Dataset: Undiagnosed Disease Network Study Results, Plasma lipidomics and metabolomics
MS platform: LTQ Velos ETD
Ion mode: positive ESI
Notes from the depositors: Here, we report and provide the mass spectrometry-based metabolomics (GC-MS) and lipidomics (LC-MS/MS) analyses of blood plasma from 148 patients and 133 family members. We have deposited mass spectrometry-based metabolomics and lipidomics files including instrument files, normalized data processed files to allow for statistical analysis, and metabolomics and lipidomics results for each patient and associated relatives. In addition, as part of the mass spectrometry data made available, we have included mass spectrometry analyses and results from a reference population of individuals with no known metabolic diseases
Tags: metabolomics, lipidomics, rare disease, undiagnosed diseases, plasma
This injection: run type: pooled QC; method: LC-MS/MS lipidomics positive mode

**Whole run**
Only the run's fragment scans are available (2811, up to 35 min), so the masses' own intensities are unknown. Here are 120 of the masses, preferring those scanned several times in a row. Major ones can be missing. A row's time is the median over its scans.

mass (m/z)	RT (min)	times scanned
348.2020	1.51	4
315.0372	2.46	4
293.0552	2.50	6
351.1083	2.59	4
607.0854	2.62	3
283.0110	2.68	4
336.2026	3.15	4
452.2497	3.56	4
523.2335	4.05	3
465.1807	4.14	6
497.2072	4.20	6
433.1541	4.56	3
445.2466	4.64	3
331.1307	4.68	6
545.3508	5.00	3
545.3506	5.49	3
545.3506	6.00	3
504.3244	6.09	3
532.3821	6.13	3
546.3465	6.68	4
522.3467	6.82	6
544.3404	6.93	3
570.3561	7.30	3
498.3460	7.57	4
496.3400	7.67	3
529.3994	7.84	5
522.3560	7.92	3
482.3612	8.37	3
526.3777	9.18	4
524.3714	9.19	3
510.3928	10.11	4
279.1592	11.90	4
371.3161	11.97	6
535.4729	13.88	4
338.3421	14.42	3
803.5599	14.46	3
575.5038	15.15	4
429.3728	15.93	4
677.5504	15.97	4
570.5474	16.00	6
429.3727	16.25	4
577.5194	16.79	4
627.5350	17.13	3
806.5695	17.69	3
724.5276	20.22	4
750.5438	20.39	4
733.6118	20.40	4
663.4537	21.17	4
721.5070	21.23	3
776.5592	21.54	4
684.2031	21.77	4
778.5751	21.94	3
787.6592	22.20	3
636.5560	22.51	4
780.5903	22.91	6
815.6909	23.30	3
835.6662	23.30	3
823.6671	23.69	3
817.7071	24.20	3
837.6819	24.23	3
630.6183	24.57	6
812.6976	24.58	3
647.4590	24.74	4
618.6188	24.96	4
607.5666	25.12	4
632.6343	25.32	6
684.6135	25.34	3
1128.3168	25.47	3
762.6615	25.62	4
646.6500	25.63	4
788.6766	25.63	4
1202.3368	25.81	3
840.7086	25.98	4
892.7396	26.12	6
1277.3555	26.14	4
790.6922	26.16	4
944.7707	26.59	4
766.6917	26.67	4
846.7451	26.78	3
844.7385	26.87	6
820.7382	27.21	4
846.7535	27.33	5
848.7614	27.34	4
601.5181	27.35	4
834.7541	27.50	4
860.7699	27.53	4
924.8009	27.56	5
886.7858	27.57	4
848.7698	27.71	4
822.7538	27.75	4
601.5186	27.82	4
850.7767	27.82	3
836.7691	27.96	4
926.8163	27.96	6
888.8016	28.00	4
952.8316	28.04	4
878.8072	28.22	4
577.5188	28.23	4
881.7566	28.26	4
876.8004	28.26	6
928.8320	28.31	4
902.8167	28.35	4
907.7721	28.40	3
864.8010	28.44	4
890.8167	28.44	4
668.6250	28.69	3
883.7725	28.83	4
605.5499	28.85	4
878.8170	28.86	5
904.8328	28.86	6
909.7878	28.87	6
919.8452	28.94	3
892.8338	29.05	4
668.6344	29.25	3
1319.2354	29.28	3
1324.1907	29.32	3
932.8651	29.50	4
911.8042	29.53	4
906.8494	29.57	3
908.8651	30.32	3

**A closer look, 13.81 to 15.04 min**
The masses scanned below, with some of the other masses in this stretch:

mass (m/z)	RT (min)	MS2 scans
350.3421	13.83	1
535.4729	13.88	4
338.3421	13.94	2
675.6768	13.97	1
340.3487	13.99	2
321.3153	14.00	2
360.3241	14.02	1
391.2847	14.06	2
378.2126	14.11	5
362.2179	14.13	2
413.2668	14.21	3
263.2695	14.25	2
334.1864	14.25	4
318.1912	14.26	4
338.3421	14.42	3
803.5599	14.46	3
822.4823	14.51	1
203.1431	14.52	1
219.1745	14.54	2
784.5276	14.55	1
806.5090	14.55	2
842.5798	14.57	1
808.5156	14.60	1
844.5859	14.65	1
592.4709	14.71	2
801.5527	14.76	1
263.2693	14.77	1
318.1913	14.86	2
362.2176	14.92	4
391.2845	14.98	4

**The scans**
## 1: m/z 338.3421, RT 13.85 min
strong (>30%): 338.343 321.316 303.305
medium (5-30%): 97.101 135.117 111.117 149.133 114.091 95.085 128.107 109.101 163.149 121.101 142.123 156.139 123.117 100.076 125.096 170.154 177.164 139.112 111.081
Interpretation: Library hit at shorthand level: FA 22:1 amide | C22H43NO | [M+H]+. The chain is known only by its carbons and double bonds. (fatty acid amide).
Assigned peaks:
- 97.101 C7H13+
- 109.101 C8H13+
- 111.117 C8H15+
- 114.091 C6H12NO+
- 121.101 C9H13+
- 123.117 C9H15+
- 128.107 C7H14NO+
- 135.117 C10H15+
- 139.112 C9H15O+ loss of C13H29N
- 142.123 C8H16NO+ loss of C14H28
- 149.133 C11H17+
- 156.139 C9H18NO+ loss of C13H26
- 163.149 C12H19+
- 170.154 C10H20NO+ loss of C12H24
- 177.164 C13H21+
- 303.305 C22H39+ loss of H2O + NH3
- 321.316 C22H41O+ loss of NH3
- 338.343 precursor

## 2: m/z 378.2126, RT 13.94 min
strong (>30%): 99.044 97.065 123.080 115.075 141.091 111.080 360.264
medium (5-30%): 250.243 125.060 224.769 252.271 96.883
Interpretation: Formula candidates: C17H32NO8+ 0.64. Top candidate: [M+NH4]+ of C17H28O8. If C17H32NO8+: assigned ions: 141.091 C8H13O2+, 125.060 C7H9O2+, 123.080 C8H11O+, 115.075 C6H11O2+, 111.080 C7H11O+, 99.044 C5H7O2+, 97.065 C6H9O+.

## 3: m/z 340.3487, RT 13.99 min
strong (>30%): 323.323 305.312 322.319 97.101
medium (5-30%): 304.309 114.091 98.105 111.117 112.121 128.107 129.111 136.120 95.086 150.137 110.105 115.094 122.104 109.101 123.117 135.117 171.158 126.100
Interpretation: Neutral losses: NH3 to 323.323, H2O + NH3 to 305.312. Low-mass fragments fit 135.117 C10H15+, 128.107 C7H14NO+, 123.117 C9H15+, 114.091 C6H12NO+, 111.117 C8H15+, 109.101 C8H13+, 97.101 C7H13+, 95.086 C7H11+.

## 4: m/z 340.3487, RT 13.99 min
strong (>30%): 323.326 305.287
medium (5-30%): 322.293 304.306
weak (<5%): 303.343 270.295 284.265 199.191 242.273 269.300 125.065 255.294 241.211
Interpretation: Best ion formula, uncertain: C22H44NO+. What was isolated is the M+2 isotope of that ion.

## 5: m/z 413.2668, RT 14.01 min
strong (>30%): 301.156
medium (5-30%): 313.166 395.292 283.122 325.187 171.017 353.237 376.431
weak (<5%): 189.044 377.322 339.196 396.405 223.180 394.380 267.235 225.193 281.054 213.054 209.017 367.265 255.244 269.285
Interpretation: Best ion formula, uncertain: C24H38NaO4+. This scan alone may not settle the call.

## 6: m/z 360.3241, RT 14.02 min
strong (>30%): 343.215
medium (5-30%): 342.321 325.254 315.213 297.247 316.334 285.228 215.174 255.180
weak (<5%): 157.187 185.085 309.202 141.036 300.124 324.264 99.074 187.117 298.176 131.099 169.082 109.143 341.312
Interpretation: Comes out with scan 1, and together they fit one molecule, C22H43NO, as [M+H]+ there and [M+Na]+ here. The ion is then C22H43NNaO+.

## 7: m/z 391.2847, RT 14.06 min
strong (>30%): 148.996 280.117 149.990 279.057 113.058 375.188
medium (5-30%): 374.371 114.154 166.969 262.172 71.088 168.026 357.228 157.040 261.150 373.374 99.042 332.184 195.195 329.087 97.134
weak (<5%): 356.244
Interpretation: Best ion formula, uncertain: C24H39O4+. Much of the strong signal is not assigned to this ion.

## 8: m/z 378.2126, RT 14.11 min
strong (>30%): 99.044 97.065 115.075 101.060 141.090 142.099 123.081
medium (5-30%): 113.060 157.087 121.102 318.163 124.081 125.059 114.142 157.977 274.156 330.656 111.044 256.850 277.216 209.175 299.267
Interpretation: Best ion formula, uncertain: C17H32NO8+. This spectrum alone may not be enough to confirm it.
Assigned peaks:
- 97.065 C6H9O+
- 99.044 C5H7O2+
- 101.060 C5H9O2+
- 111.044 C6H7O2+
- 113.060 C6H9O2+
- 115.075 C6H11O2+
- 121.102 C9H13+
- 123.081 C8H11O+
- 125.059 C7H9O2+
- 141.090 C8H13O2+

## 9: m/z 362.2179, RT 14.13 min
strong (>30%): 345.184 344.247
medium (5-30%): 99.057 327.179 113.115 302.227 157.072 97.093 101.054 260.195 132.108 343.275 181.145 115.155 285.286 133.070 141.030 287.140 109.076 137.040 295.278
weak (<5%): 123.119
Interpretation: Composition C17H32NO7+; not identified further. This scan alone may not settle the call. Much of the strong signal is not assigned to this ion.

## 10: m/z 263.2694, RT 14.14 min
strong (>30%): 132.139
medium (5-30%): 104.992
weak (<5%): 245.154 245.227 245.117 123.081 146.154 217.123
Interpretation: Best ion formula, uncertain: C14H35N2O2+.
Assigned peaks:
- 132.139 C7H18NO+ loss of C7H17NO

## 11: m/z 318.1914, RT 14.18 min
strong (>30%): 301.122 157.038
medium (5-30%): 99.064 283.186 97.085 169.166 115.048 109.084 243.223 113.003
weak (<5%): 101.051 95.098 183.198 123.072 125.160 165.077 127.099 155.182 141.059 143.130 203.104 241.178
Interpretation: Composition C15H28NO6+; not identified further. This scan alone may not settle the call. Much of the strong signal is not assigned to this ion.

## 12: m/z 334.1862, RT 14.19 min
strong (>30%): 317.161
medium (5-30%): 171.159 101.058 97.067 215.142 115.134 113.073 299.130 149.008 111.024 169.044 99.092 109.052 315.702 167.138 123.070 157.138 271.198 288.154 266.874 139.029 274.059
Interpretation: Best ion formula, uncertain: C15H28NO7+.

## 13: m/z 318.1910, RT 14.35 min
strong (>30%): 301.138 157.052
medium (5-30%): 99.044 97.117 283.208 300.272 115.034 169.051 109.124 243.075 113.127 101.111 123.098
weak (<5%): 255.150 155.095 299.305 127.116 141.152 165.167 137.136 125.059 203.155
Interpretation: Composition C15H28NO6+; not identified further. This scan alone may not settle the call. Much of the strong signal is not assigned to this ion.

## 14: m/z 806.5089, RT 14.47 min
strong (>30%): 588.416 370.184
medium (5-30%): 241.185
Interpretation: Ion C48H69N3NaO6+, likely [M+Na]+ of C48H69N3O6; structure open. Class: Benzene and substituted derivatives. This scan alone may not settle the call.

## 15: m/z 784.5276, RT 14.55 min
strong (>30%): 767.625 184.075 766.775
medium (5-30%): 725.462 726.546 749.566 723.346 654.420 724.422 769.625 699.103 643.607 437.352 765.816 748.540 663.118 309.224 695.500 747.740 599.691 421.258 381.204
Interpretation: Elutes with scan 14, and the two masses fit one molecule, C48H69N3O6, as [M+Na]+ there and [M+H]+ here. Without that clue: Best ion formula, uncertain: C46H75NO7P+. Much of the strong signal is not assigned to this ion.

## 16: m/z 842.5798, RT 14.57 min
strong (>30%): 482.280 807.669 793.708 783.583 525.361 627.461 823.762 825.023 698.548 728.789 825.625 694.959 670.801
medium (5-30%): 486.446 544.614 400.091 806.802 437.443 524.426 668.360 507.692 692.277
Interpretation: Best ion formula, uncertain: C50H76N5O6+. This ion alone may not settle the call.

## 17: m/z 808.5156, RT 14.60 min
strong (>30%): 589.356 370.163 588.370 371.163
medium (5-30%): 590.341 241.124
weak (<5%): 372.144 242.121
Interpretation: Best ion formula, uncertain: C48H69N3NaO6+. What was isolated is the M+2 isotope of that ion.

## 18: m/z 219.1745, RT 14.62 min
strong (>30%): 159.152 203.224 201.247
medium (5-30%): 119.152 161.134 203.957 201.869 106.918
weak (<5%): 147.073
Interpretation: Best ion formula, uncertain: C15H23O+. This scan alone may not settle the call. Much of the strong signal is not assigned to this ion.

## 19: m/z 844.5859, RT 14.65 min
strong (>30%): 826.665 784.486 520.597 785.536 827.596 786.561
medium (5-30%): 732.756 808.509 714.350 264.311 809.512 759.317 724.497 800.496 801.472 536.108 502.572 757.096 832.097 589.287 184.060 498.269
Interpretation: Best ion formula, uncertain: C49H83NO8P+. This scan alone may not settle the call.

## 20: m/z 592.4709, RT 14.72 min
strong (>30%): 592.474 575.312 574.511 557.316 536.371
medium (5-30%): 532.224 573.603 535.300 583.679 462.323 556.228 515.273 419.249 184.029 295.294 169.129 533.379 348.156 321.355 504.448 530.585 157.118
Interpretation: Composition C32H67NO6P+; not identified further. This scan alone may not settle the call.

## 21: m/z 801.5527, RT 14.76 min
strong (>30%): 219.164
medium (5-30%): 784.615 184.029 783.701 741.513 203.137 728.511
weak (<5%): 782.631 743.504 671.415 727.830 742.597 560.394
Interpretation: Best ion formula, uncertain: C48H73N4O6+. This scan alone may not settle the call.

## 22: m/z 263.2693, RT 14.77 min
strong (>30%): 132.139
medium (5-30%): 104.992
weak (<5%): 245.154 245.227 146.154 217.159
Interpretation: Best ion formula, uncertain: C14H35N2O2+.
Assigned peaks:
- 132.139 C7H18NO+ loss of C7H17NO

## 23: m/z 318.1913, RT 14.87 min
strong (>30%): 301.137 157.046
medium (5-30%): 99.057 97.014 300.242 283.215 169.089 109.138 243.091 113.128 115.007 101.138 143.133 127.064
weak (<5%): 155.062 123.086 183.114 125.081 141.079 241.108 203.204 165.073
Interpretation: Composition C15H28NO6+; not identified further. This scan alone may not settle the call. Much of the strong signal is not assigned to this ion.

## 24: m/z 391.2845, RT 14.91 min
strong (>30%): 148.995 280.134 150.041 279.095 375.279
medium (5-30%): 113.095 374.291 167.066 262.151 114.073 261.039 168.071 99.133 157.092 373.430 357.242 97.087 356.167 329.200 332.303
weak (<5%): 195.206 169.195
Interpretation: Best ion formula, uncertain: C24H39O4+. Much of the strong signal is not assigned to this ion.

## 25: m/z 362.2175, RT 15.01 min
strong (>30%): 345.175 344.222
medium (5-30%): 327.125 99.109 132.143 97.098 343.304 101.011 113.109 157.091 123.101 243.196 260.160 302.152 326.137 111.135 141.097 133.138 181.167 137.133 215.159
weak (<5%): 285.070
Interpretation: Composition C17H32NO7+; not identified further. This scan alone may not settle the call.

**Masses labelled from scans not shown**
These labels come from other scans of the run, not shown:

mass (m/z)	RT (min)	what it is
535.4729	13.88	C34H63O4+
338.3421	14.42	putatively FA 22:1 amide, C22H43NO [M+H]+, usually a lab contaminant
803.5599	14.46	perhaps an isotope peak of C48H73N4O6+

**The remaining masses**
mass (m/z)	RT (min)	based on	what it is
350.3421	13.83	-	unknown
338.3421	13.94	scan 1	putatively FA 22:1 amide, C22H43NO [M+H]+, usually a lab contaminant
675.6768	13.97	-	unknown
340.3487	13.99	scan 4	perhaps an isotope peak of C22H44NO+
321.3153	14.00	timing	probably [M+H-NH3]+ of the molecule that gives 338.3421 (putatively FA 22:1 amide), usually a lab contaminant
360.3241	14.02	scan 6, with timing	probably [M+Na]+ of the molecule that gives 338.3421 (putatively FA 22:1 amide), usually a lab contaminant
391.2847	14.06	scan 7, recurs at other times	tentatively C24H39O4+ (the spectrum may be mixed) (perhaps background, or a peak's tail)
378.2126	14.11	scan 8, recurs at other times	tentatively C17H32NO8+ (perhaps background, or a peak's tail)
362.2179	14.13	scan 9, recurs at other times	probably C17H32NO7+ (the spectrum may be mixed) (perhaps background, or a peak's tail)
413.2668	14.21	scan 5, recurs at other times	tentatively C24H38NaO4+ (perhaps background, or a peak's tail)
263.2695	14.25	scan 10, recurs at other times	tentatively C14H35N2O2+ (perhaps background, or a peak's tail)
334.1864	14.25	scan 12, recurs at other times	tentatively C15H28NO7+ (perhaps background, or a peak's tail)
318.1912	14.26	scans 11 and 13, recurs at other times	probably C15H28NO6+ (the spectrum may be mixed) (perhaps background, or a peak's tail)
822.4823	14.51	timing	probably [M+K]+ of the molecule that gives 806.5090 (C48H69N3O6)
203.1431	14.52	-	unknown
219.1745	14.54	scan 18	tentatively C15H23O+ (the spectrum may be mixed)
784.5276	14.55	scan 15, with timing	tentatively C46H75NO7P+ (the spectrum may be mixed), though it may just be [M+H]+ of the molecule that gives 806.5090 (C48H69N3O6)
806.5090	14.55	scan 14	probably C48H69N3O6 [M+Na]+
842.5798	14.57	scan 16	tentatively C50H76N5O6+
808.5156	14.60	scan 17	perhaps an isotope peak of C48H69N3NaO6+
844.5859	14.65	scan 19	tentatively C49H83NO8P+
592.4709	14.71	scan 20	probably C32H67NO6P+
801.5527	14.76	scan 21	tentatively C48H73N4O6+
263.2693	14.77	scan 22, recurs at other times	tentatively C14H35N2O2+ (perhaps background, or a peak's tail)
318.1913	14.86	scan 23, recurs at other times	probably C15H28NO6+ (the spectrum may be mixed) (perhaps background, or a peak's tail)
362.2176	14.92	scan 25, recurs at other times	probably C17H32NO7+ (perhaps background, or a peak's tail)
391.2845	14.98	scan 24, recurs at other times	tentatively C24H39O4+ (the spectrum may be mixed) (perhaps background, or a peak's tail)

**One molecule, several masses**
- At 13.94 min, 3 masses probably come from one molecule, putatively FA 22:1 amide (C22H43NO), usually a lab contaminant: 338.3421 [M+H]+, 360.3241 [M+Na]+ and 321.3153 [M+H-NH3]+.
- At 14.55 min, 2 masses probably come from one molecule, C48H69N3O6: 806.5090 [M+Na]+ and 822.4823 [M+K]+.